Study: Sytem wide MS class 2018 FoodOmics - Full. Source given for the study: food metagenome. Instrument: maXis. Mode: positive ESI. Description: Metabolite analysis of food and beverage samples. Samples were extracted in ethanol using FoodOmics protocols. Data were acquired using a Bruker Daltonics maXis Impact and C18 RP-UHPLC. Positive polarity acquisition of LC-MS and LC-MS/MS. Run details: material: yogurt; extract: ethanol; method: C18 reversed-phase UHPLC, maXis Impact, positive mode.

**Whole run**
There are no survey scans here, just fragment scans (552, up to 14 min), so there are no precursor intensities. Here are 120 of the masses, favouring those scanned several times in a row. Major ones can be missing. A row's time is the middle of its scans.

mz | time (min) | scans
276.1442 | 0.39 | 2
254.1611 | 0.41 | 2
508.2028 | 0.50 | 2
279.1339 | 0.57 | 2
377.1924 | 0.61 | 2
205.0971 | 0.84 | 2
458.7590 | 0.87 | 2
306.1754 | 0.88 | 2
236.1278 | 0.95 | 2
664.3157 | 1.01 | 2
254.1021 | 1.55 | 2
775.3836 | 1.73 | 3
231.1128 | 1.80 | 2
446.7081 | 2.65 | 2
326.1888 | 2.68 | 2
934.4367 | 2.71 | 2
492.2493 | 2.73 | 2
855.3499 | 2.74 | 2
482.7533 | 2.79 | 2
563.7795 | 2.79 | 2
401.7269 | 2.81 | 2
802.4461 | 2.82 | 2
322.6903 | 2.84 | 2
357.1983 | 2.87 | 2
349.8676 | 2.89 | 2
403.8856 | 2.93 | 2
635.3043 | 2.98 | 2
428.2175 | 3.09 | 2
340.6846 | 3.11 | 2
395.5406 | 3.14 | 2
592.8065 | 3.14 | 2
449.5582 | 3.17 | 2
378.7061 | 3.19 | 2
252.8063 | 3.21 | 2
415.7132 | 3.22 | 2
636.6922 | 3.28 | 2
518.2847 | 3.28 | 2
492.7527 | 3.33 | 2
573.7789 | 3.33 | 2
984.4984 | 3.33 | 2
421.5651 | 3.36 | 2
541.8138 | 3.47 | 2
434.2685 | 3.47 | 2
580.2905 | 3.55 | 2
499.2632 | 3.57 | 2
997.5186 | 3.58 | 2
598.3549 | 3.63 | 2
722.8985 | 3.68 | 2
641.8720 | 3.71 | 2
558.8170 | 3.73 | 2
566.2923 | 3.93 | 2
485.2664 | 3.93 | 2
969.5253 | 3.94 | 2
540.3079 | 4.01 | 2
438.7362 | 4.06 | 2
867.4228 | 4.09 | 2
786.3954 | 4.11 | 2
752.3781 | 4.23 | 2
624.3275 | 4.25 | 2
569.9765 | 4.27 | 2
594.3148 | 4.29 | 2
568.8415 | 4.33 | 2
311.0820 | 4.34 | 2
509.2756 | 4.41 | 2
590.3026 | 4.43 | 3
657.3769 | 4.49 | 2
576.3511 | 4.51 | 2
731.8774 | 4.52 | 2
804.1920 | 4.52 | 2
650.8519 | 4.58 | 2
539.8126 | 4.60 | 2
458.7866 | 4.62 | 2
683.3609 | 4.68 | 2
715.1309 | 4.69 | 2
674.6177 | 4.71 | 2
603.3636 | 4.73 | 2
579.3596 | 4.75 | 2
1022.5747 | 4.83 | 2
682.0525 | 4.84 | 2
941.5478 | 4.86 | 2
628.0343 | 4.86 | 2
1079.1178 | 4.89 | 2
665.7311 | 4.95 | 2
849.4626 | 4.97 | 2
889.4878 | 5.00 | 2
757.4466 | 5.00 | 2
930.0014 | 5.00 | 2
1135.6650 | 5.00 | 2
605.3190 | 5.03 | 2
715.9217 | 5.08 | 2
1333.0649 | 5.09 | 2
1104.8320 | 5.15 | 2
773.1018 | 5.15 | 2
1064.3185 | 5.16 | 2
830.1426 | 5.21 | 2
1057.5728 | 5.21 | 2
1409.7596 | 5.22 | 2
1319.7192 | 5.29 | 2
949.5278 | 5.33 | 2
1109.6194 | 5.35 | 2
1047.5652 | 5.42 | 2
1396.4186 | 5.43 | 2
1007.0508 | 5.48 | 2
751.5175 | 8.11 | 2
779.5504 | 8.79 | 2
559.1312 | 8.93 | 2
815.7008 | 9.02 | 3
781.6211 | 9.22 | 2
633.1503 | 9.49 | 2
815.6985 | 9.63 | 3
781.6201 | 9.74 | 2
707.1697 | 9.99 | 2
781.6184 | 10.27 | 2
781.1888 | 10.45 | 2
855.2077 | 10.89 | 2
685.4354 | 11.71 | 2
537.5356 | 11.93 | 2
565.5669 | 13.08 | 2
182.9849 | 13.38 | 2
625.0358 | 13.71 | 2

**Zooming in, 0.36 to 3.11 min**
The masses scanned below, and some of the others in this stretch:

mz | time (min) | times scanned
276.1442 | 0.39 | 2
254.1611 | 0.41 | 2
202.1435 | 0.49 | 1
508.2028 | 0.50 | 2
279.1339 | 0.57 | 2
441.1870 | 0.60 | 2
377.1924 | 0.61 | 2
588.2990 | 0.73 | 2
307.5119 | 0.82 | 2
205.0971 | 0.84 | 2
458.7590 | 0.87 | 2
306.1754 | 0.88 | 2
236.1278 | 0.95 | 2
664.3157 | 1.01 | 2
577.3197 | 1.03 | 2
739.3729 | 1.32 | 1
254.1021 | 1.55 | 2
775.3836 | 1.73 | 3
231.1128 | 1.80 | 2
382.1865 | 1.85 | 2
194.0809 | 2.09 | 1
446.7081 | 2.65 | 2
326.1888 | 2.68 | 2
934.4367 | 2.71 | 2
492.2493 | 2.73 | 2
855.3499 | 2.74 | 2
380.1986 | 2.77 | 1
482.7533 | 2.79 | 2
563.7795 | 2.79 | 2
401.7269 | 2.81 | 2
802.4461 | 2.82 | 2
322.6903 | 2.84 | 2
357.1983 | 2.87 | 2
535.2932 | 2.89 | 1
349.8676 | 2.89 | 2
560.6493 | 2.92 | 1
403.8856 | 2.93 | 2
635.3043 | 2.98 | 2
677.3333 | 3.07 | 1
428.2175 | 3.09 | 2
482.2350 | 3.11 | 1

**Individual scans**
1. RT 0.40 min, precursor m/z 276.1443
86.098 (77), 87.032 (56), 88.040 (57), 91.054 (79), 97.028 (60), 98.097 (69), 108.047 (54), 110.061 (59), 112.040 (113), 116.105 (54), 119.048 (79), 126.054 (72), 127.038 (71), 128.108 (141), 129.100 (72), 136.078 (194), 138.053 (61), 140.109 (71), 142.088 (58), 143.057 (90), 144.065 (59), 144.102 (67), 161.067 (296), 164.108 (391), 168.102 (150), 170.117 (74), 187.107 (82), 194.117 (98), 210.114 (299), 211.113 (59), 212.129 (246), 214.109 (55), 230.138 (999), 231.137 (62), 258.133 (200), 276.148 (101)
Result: Composition C12H22NO6+; not identified further. Confidence 1.00. Class: Carboxylic acids and derivatives.
Candidates for C12H23NO7 [M+H-H2O]+, with the chance of each: 17% CC(C)CC(NCC(=O)C(O)C(O)C(O)CO)C(=O)O; 16% CC(C)CC(NC(C=O)C(O)C(O)C(O)CO)C(=O)O; 67% not listed
Fragment ions: 258.133 C12H20NO5+ (loss of H2O); 230.138 C11H20NO4+ (loss of CH2O2); 212.129 C11H18NO3+ (loss of CH2O2 + H2O); 194.117 C11H16NO2+; 170.117 C9H16NO2+ (loss of C3H6O4); 168.102 C9H14NO2+ (loss of C3H8O4); 164.108 C10H14NO+; 144.102 C7H14NO2+ (loss of C5H8O4); 144.065 C6H10NO3+ (loss of C6H12O3); 128.108 C7H14NO+ (loss of C5H8O5); 112.040 C5H6NO2+ (loss of C7H16O4); 98.097 C6H12N+ (loss of C6H10O6); 97.028 C5H5O2+ (loss of C7H17NO4); 91.054 C7H7+; 88.040 C3H6NO2+ (loss of C9H16O4)

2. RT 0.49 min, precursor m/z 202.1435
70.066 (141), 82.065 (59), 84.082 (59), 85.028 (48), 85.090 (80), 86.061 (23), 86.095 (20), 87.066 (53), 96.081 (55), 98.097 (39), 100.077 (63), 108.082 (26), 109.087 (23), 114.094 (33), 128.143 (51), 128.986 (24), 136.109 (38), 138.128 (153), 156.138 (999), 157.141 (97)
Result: Ion formula probably C10H20NO3+. This spectrum alone may not be enough to confirm it. Confidence 0.57.
Candidates for C10H19NO3 [M+H]+, with the chance of each: 9% CC(=O)C(C)NC(CC(C)C)C(=O)O (in silico); 4% 4-methyl-2-(2-oxobutylamino)pentanoic acid, CCC(=O)CNC(CC(C)C)C(=O)O; 87% not listed
Fragment ions: 156.138 C9H18NO+ (loss of CH2O2); 138.128 C9H16N+ (loss of CH2O2 + H2O); 128.143 C8H18N+ (loss of C2H2O3); 96.081 C6H10N+ (loss of C4H10O3); 85.028 C4H5O2+ (loss of C6H15NO); 82.065 C5H8N+ (loss of C5H12O3)

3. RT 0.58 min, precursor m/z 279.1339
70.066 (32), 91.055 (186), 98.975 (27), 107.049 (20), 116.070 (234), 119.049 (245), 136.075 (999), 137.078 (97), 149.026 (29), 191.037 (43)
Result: Level 3: C14H18N2O4 | [M+H]+ | tyrosyl-proline or isomer | NC(Cc1ccc(O)cc1)C(=O)N1CCCC1C(=O)O. (Organic acids and derivatives / Carboxylic acids and derivatives).
Fragment ions: 136.075 C8H10NO+ (loss of C6H9NO3); 119.049 C8H7O+ (loss of C6H12N2O3); 116.070 C5H10NO2+ (loss of C9H9NO2); 91.055 C7H7+ (loss of C7H12N2O4); 70.066 C4H8N+

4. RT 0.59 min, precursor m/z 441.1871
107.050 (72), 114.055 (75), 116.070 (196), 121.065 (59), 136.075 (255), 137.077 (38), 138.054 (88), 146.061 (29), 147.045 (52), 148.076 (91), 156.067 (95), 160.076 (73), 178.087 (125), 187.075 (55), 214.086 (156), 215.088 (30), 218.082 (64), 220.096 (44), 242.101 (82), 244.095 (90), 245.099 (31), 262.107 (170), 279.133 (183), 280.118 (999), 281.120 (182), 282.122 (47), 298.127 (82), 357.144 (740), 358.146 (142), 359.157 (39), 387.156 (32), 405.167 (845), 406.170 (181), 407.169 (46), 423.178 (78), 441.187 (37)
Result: Likely formula C20H28N2O9 ([M+H]+, ion C20H29N2O9+). Confidence 0.96. Class: Carboxylic acids and derivatives.
Candidates for C20H28N2O9 [M+H]+, with the chance of each: 7% O=C(CNC(Cc1ccc(O)cc1)C(=O)N1CCCC1C(=O)O)C(O)C(O)C(O)CO (in silico); 6% O=C(O)C1CCCN1C(=O)C(Cc1ccc(O)cc1)NCC1(O)OC(CO)C(O)C1O (in silico); 87% not listed
Fragment ions: 441.187 precursor; 423.178 C20H27N2O8+ (loss of H2O); 405.167 C20H25N2O7+ (loss of 2 H2O); 357.144 C19H21N2O5+; 280.118 C14H18NO5+ (loss of C6H11NO4); 279.133 C14H19N2O4+ (loss of C6H10O5); 262.107 C14H16NO4+ (loss of C6H13NO5); 218.082 C12H12NO3+; 214.086 C13H12NO2+; 187.075 C12H11O2+; 178.087 C10H12NO2+; 160.076 C10H10NO+; 156.067 C7H10NO3+; 148.076 C9H10NO+; 121.065 C8H9O+; 116.070 C5H10NO2+; 114.055 C5H8NO2+; 107.050 C7H7O+

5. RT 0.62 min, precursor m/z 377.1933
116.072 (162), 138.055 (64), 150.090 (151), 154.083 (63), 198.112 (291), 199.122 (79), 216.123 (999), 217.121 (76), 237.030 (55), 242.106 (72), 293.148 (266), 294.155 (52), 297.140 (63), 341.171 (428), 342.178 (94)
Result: Likely formula C16H28N2O8 ([M+H]+, ion C16H29N2O8+). Confidence 0.98. Class: Carboxylic acids and derivatives.
Candidates for C16H28N2O8 [M+H]+, with the chance of each: 14% CC(C)C(NCC(=O)C(O)C(O)C(O)CO)C(=O)N1CCCC1C(=O)O (in silico); 86% not listed
Fragment ions: 341.171 C16H25N2O6+ (loss of 2 H2O); 294.155 C12H24NO7+ (loss of C4H5NO); 216.123 C10H18NO4+ (loss of C6H11NO4); 198.112 C10H16NO3+ (loss of C6H13NO5); 138.055 C7H8NO2+

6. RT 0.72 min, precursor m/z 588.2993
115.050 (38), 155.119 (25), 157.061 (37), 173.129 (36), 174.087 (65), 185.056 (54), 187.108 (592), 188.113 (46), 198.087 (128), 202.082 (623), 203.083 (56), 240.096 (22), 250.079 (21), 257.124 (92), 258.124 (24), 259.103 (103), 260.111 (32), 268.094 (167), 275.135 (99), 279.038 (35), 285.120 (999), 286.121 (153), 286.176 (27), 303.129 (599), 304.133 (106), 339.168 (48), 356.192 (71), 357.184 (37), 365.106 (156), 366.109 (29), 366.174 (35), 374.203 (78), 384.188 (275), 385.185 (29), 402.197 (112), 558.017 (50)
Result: Likely formula C24H41N7O10 ([M+H]+, ion C24H42N7O10+). Confidence 0.96. Class: Carboxylic acids and derivatives.
Fragment ions: 384.188 C16H26N5O6+; 365.106 C10H17N6O9+; 285.120 C11H17N4O5+; 275.135 C10H19N4O5+; 268.094 C12H10N7O+; 257.124 C10H17N4O4+; 202.082 C7H12N3O4+; 198.087 C8H12N3O3+; 187.108 C8H15N2O3+; 185.056 C7H9N2O4+; 174.087 C6H12N3O3+

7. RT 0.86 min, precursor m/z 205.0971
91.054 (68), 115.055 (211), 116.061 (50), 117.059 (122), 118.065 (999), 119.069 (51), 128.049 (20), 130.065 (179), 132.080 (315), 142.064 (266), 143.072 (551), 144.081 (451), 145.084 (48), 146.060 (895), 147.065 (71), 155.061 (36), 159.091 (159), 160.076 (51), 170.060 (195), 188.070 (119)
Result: Neutral formula C11H12N2O2 ([M+H]+); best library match Tryptophan, SMILES NC(Cc1c[nH]c2ccccc12)C(=O)O. Class: Indoles and derivatives.
Fragment ions: 188.070 C11H10NO2+ (loss of NH3); 170.060 C11H8NO+ (loss of H2O + NH3); 146.060 C9H8NO+ (loss of C2H5NO); 144.081 C10H10N+ (loss of CH3NO2); 143.072 C10H9N+•; 132.080 C9H10N+ from *Cc1c[nH]c2ccccc12; 130.065 C9H8N+ indolylmethyl (quinolinium); 118.065 C8H8N+ from *c1c[nH]c2ccccc12; 115.055 C9H7+ (loss of C2H6N2O2); 91.054 C7H7+ (loss of C4H6N2O2)

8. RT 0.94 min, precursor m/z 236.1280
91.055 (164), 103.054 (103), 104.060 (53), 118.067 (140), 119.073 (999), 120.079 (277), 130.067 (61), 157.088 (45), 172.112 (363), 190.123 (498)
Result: Likely formula C13H17NO3 ([M+H]+, ion C13H18NO3+). Confidence 0.95. Class: Carboxylic acids and derivatives.
Candidates for C13H17NO3 [M+H]+, with the chance of each: 19% CC(=O)C(C)NC(Cc1ccccc1)C(=O)O (in silico); 81% not listed
Fragment ions: 190.123 C12H16NO+ (loss of CH2O2); 172.112 C12H14N+ (loss of CH2O2 + H2O); 119.073 C8H9N+•; 103.054 C8H7+ (loss of C5H11NO3)

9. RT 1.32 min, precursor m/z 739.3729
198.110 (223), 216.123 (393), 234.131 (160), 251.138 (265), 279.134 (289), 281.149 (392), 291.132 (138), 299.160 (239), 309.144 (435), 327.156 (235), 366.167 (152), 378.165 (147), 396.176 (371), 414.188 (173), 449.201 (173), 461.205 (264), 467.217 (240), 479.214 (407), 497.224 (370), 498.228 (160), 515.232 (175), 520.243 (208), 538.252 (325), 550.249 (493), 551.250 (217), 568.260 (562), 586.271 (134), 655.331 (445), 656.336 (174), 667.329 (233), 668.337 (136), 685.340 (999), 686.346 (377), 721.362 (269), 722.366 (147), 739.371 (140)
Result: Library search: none. Formula: undetermined. Neutral losses: H2O to 721.362, 3 H2O to 685.340.

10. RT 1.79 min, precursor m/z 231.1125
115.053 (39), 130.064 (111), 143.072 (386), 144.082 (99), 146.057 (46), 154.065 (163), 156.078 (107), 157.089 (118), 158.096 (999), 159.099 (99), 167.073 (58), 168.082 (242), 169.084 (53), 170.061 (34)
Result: Tetrahydroharman-3-carboxylic acid, C13H14N2O2, [M+H]+, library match (level 2). SMILES CC1NC(C(=O)O)Cc2c1[nH]c1ccccc21. (Alkaloids and derivatives / Harmala alkaloids).
Fragment ions: 168.082 C12H10N+ (loss of CH5NO2); 158.096 C11H12N+ (loss of C2H3NO2); 157.089 C11H11N+•; 154.065 C11H8N+ (loss of C2H7NO2); 143.072 C10H9N+•

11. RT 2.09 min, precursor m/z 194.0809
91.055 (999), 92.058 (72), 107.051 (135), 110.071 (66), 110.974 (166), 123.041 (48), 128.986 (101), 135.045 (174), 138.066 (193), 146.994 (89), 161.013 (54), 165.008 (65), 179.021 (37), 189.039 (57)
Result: Ion formula probably C10H12NO3+. This spectrum alone may not be enough to confirm it. Confidence 0.83.
Fragment ions: 91.055 C7H7+ (loss of C3H5NO3)

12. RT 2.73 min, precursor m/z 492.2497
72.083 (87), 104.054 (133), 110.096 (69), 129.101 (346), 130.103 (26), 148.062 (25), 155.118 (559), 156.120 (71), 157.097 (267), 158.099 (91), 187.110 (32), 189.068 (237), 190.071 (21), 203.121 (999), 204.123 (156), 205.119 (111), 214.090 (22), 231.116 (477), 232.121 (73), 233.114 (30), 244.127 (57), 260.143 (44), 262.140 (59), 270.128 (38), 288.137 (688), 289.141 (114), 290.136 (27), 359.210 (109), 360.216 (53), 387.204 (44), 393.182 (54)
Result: Likely formula C20H37N5O7S ([M+H]+, ion C20H38N5O7S+). Confidence 0.99. Class: Polypeptides.
Candidates for C20H37N5O7S [M+H]+, with the chance of each: 15% CSCCC(NC(=O)C(N)C(C)C)C(=O)NCC(=O)NC(C(=O)NC(CO)C(=O)O)C(C)C (in silico); 85% not listed
Fragment ions: 387.204 C20H27N4O4+; 288.137 C12H22N3O3S+; 262.140 C10H20N3O5+; 205.119 C8H17N2O4+; 203.121 C9H19N2OS+; 157.097 C7H13N2O2+; 155.118 C8H15N2O+; 129.101 C6H13N2O+; 110.096 C7H12N+; 104.054 C4H10NS+

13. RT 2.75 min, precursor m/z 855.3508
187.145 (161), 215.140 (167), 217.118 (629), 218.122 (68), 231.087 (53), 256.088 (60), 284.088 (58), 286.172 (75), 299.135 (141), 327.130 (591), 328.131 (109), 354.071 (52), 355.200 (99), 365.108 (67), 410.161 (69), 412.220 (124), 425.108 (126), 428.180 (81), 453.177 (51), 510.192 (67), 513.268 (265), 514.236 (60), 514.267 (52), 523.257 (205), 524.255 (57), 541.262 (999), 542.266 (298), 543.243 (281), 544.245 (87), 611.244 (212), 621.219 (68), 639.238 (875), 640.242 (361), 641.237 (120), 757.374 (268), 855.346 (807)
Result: Ion formula probably C32H56N8O17P+. Confidence 0.58.
Fragment ions: 855.346 precursor; 757.374 C32H53N8O13+ (loss of H3PO4); 215.140 C10H19N2O3+; 187.145 C9H19N2O2+

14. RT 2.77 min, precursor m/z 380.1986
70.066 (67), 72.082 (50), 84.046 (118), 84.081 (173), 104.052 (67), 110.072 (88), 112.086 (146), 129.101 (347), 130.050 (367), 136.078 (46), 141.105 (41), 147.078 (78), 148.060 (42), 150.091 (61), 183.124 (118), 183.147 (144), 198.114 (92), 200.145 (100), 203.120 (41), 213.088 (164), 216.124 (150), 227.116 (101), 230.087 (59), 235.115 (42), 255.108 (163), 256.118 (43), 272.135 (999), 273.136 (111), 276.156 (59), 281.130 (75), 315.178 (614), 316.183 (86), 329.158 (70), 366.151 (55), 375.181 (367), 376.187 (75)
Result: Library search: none. Formula: undetermined. Small ions: 150.091 C9H12NO+, 130.050 C5H8NO3+, 110.072 C5H8N3+, 84.081 C5H10N+.

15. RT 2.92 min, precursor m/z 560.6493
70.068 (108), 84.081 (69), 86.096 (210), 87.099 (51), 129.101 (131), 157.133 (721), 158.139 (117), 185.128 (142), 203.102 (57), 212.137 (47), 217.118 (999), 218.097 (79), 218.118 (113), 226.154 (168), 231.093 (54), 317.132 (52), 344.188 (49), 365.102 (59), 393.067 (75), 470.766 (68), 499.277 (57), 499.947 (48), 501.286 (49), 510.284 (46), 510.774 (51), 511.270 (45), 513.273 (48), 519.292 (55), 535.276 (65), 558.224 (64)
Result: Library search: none. Formula: undetermined. Small ions: 157.133 C8H17N2O+, 86.096 C5H12N+, 84.081 C5H10N+.

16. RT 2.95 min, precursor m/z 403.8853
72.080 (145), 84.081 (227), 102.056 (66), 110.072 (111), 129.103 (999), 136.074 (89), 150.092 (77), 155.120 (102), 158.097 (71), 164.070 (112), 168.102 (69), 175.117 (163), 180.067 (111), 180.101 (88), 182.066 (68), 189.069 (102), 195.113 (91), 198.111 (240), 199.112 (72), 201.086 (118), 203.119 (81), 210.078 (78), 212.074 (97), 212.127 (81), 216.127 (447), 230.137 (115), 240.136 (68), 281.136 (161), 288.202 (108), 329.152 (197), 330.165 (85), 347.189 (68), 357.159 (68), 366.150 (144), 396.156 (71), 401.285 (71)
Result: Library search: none. Formula: undetermined. Small ions: 158.097 C11H12N+, 129.103 C6H13N2O+, 84.081 C5H10N+, 72.080 C4H10N+.

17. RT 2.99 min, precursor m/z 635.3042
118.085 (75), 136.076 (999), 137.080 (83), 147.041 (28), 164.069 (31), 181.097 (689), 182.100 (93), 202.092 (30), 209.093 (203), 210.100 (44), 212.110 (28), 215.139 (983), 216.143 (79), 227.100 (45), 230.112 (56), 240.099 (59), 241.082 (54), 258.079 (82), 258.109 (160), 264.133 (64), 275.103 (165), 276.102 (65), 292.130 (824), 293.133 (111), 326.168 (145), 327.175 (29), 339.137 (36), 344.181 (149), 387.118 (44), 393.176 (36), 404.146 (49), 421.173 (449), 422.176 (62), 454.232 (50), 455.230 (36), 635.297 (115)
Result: Likely formula C29H42N6O10 ([M+H]+, ion C29H43N6O10+). Confidence 0.97. Class: Carboxylic acids and derivatives.
Candidates for C29H42N6O10 [M+H]+, with the chance of each: 23% CC(C)C(NC(=O)C1CCCN1C(=O)C(CCC(=O)O)NC(=O)C(CCC(N)=O)NC(=O)C(N)Cc1ccc(O)cc1)C(=O)O (in silico); 77% not listed
Fragment ions: 635.297 precursor; 421.173 C19H25N4O7+; 344.181 C15H26N3O6+; 292.130 C14H18N3O4+; 276.102 C18H14NO2+; 258.109 C10H16N3O5+; 241.082 C10H13N2O5+; 215.139 C10H19N2O3+; 209.093 C10H13N2O3+; 181.097 C9H13N2O2+; 136.076 C8H10NO+; 118.085 C5H12NO2+

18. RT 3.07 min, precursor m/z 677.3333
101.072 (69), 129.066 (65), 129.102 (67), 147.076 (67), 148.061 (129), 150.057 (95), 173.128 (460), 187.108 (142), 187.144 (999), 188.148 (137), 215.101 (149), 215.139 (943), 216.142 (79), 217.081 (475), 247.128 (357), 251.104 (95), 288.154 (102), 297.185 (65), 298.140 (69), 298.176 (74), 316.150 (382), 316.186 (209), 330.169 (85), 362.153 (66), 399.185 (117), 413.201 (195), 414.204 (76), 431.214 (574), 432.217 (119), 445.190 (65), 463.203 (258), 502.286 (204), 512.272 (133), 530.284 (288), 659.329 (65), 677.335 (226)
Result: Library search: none. Formula: undetermined. Small ions: 173.128 C8H17N2O2+, 148.061 C5H10NO4+, 147.076 C5H11N2O3+, 129.102 C6H13N2O+, 129.066 C5H9N2O2+, 101.072 C4H9N2O+.

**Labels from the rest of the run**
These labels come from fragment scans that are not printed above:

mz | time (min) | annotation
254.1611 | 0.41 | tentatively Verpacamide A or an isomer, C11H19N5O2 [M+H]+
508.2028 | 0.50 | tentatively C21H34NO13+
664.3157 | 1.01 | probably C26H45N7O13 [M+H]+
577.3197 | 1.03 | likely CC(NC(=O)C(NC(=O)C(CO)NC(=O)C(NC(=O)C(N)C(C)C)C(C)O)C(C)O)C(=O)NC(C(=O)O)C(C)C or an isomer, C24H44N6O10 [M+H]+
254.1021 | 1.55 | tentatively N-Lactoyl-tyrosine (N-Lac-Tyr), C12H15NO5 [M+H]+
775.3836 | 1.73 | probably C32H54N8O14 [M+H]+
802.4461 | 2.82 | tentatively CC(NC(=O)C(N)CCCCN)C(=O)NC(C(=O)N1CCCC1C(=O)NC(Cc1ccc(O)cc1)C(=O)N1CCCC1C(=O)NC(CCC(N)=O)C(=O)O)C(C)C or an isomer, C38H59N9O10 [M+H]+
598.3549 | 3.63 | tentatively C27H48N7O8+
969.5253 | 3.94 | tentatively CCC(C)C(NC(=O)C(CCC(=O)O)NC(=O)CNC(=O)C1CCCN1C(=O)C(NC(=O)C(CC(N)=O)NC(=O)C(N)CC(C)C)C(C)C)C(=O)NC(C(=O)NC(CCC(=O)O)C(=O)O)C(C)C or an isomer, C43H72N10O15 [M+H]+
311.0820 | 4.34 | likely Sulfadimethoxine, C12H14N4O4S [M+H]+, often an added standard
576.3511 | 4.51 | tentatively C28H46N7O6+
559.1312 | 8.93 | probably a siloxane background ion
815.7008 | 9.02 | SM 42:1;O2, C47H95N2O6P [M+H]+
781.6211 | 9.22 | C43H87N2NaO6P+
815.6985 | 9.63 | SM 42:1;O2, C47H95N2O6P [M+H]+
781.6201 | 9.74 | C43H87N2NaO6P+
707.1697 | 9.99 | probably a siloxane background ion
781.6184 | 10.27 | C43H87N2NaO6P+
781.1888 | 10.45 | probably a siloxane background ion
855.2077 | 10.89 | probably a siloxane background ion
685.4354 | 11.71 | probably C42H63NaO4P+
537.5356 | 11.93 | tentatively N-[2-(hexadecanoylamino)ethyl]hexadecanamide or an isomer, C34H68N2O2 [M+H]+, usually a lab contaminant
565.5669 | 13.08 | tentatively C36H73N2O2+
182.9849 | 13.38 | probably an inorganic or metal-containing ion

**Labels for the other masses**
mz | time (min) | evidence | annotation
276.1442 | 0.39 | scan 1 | C12H22NO6+
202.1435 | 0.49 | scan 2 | tentatively C10H20NO3+
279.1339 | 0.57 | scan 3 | tentatively tyrosyl-proline or an isomer, C14H18N2O4 [M+H]+
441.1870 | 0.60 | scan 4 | probably C20H28N2O9 [M+H]+
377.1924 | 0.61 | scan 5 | probably C16H28N2O8 [M+H]+
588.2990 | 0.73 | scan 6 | probably C24H41N7O10 [M+H]+
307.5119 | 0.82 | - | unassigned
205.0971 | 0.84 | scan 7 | putatively Tryptophan, C11H12N2O2 [M+H]+
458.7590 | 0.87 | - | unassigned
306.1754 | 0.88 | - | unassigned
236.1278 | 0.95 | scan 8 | probably C13H17NO3 [M+H]+
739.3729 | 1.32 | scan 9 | unassigned
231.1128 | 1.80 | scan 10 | putatively Tetrahydroharman-3-carboxylic acid, C13H14N2O2 [M+H]+
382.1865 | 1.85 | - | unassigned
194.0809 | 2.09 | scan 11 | tentatively C10H12NO3+
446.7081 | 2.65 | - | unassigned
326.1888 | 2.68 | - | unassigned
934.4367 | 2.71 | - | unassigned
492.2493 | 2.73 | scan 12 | probably C20H37N5O7S [M+H]+
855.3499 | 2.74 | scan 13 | tentatively C32H56N8O17P+
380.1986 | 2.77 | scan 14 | unassigned
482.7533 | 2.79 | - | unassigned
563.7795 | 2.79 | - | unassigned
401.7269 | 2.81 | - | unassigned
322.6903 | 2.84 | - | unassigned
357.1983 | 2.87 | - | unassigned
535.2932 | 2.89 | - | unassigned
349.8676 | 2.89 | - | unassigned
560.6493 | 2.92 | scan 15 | unassigned
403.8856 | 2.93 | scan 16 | unassigned
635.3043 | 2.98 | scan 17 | probably C29H42N6O10 [M+H]+
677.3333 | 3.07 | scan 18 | unassigned
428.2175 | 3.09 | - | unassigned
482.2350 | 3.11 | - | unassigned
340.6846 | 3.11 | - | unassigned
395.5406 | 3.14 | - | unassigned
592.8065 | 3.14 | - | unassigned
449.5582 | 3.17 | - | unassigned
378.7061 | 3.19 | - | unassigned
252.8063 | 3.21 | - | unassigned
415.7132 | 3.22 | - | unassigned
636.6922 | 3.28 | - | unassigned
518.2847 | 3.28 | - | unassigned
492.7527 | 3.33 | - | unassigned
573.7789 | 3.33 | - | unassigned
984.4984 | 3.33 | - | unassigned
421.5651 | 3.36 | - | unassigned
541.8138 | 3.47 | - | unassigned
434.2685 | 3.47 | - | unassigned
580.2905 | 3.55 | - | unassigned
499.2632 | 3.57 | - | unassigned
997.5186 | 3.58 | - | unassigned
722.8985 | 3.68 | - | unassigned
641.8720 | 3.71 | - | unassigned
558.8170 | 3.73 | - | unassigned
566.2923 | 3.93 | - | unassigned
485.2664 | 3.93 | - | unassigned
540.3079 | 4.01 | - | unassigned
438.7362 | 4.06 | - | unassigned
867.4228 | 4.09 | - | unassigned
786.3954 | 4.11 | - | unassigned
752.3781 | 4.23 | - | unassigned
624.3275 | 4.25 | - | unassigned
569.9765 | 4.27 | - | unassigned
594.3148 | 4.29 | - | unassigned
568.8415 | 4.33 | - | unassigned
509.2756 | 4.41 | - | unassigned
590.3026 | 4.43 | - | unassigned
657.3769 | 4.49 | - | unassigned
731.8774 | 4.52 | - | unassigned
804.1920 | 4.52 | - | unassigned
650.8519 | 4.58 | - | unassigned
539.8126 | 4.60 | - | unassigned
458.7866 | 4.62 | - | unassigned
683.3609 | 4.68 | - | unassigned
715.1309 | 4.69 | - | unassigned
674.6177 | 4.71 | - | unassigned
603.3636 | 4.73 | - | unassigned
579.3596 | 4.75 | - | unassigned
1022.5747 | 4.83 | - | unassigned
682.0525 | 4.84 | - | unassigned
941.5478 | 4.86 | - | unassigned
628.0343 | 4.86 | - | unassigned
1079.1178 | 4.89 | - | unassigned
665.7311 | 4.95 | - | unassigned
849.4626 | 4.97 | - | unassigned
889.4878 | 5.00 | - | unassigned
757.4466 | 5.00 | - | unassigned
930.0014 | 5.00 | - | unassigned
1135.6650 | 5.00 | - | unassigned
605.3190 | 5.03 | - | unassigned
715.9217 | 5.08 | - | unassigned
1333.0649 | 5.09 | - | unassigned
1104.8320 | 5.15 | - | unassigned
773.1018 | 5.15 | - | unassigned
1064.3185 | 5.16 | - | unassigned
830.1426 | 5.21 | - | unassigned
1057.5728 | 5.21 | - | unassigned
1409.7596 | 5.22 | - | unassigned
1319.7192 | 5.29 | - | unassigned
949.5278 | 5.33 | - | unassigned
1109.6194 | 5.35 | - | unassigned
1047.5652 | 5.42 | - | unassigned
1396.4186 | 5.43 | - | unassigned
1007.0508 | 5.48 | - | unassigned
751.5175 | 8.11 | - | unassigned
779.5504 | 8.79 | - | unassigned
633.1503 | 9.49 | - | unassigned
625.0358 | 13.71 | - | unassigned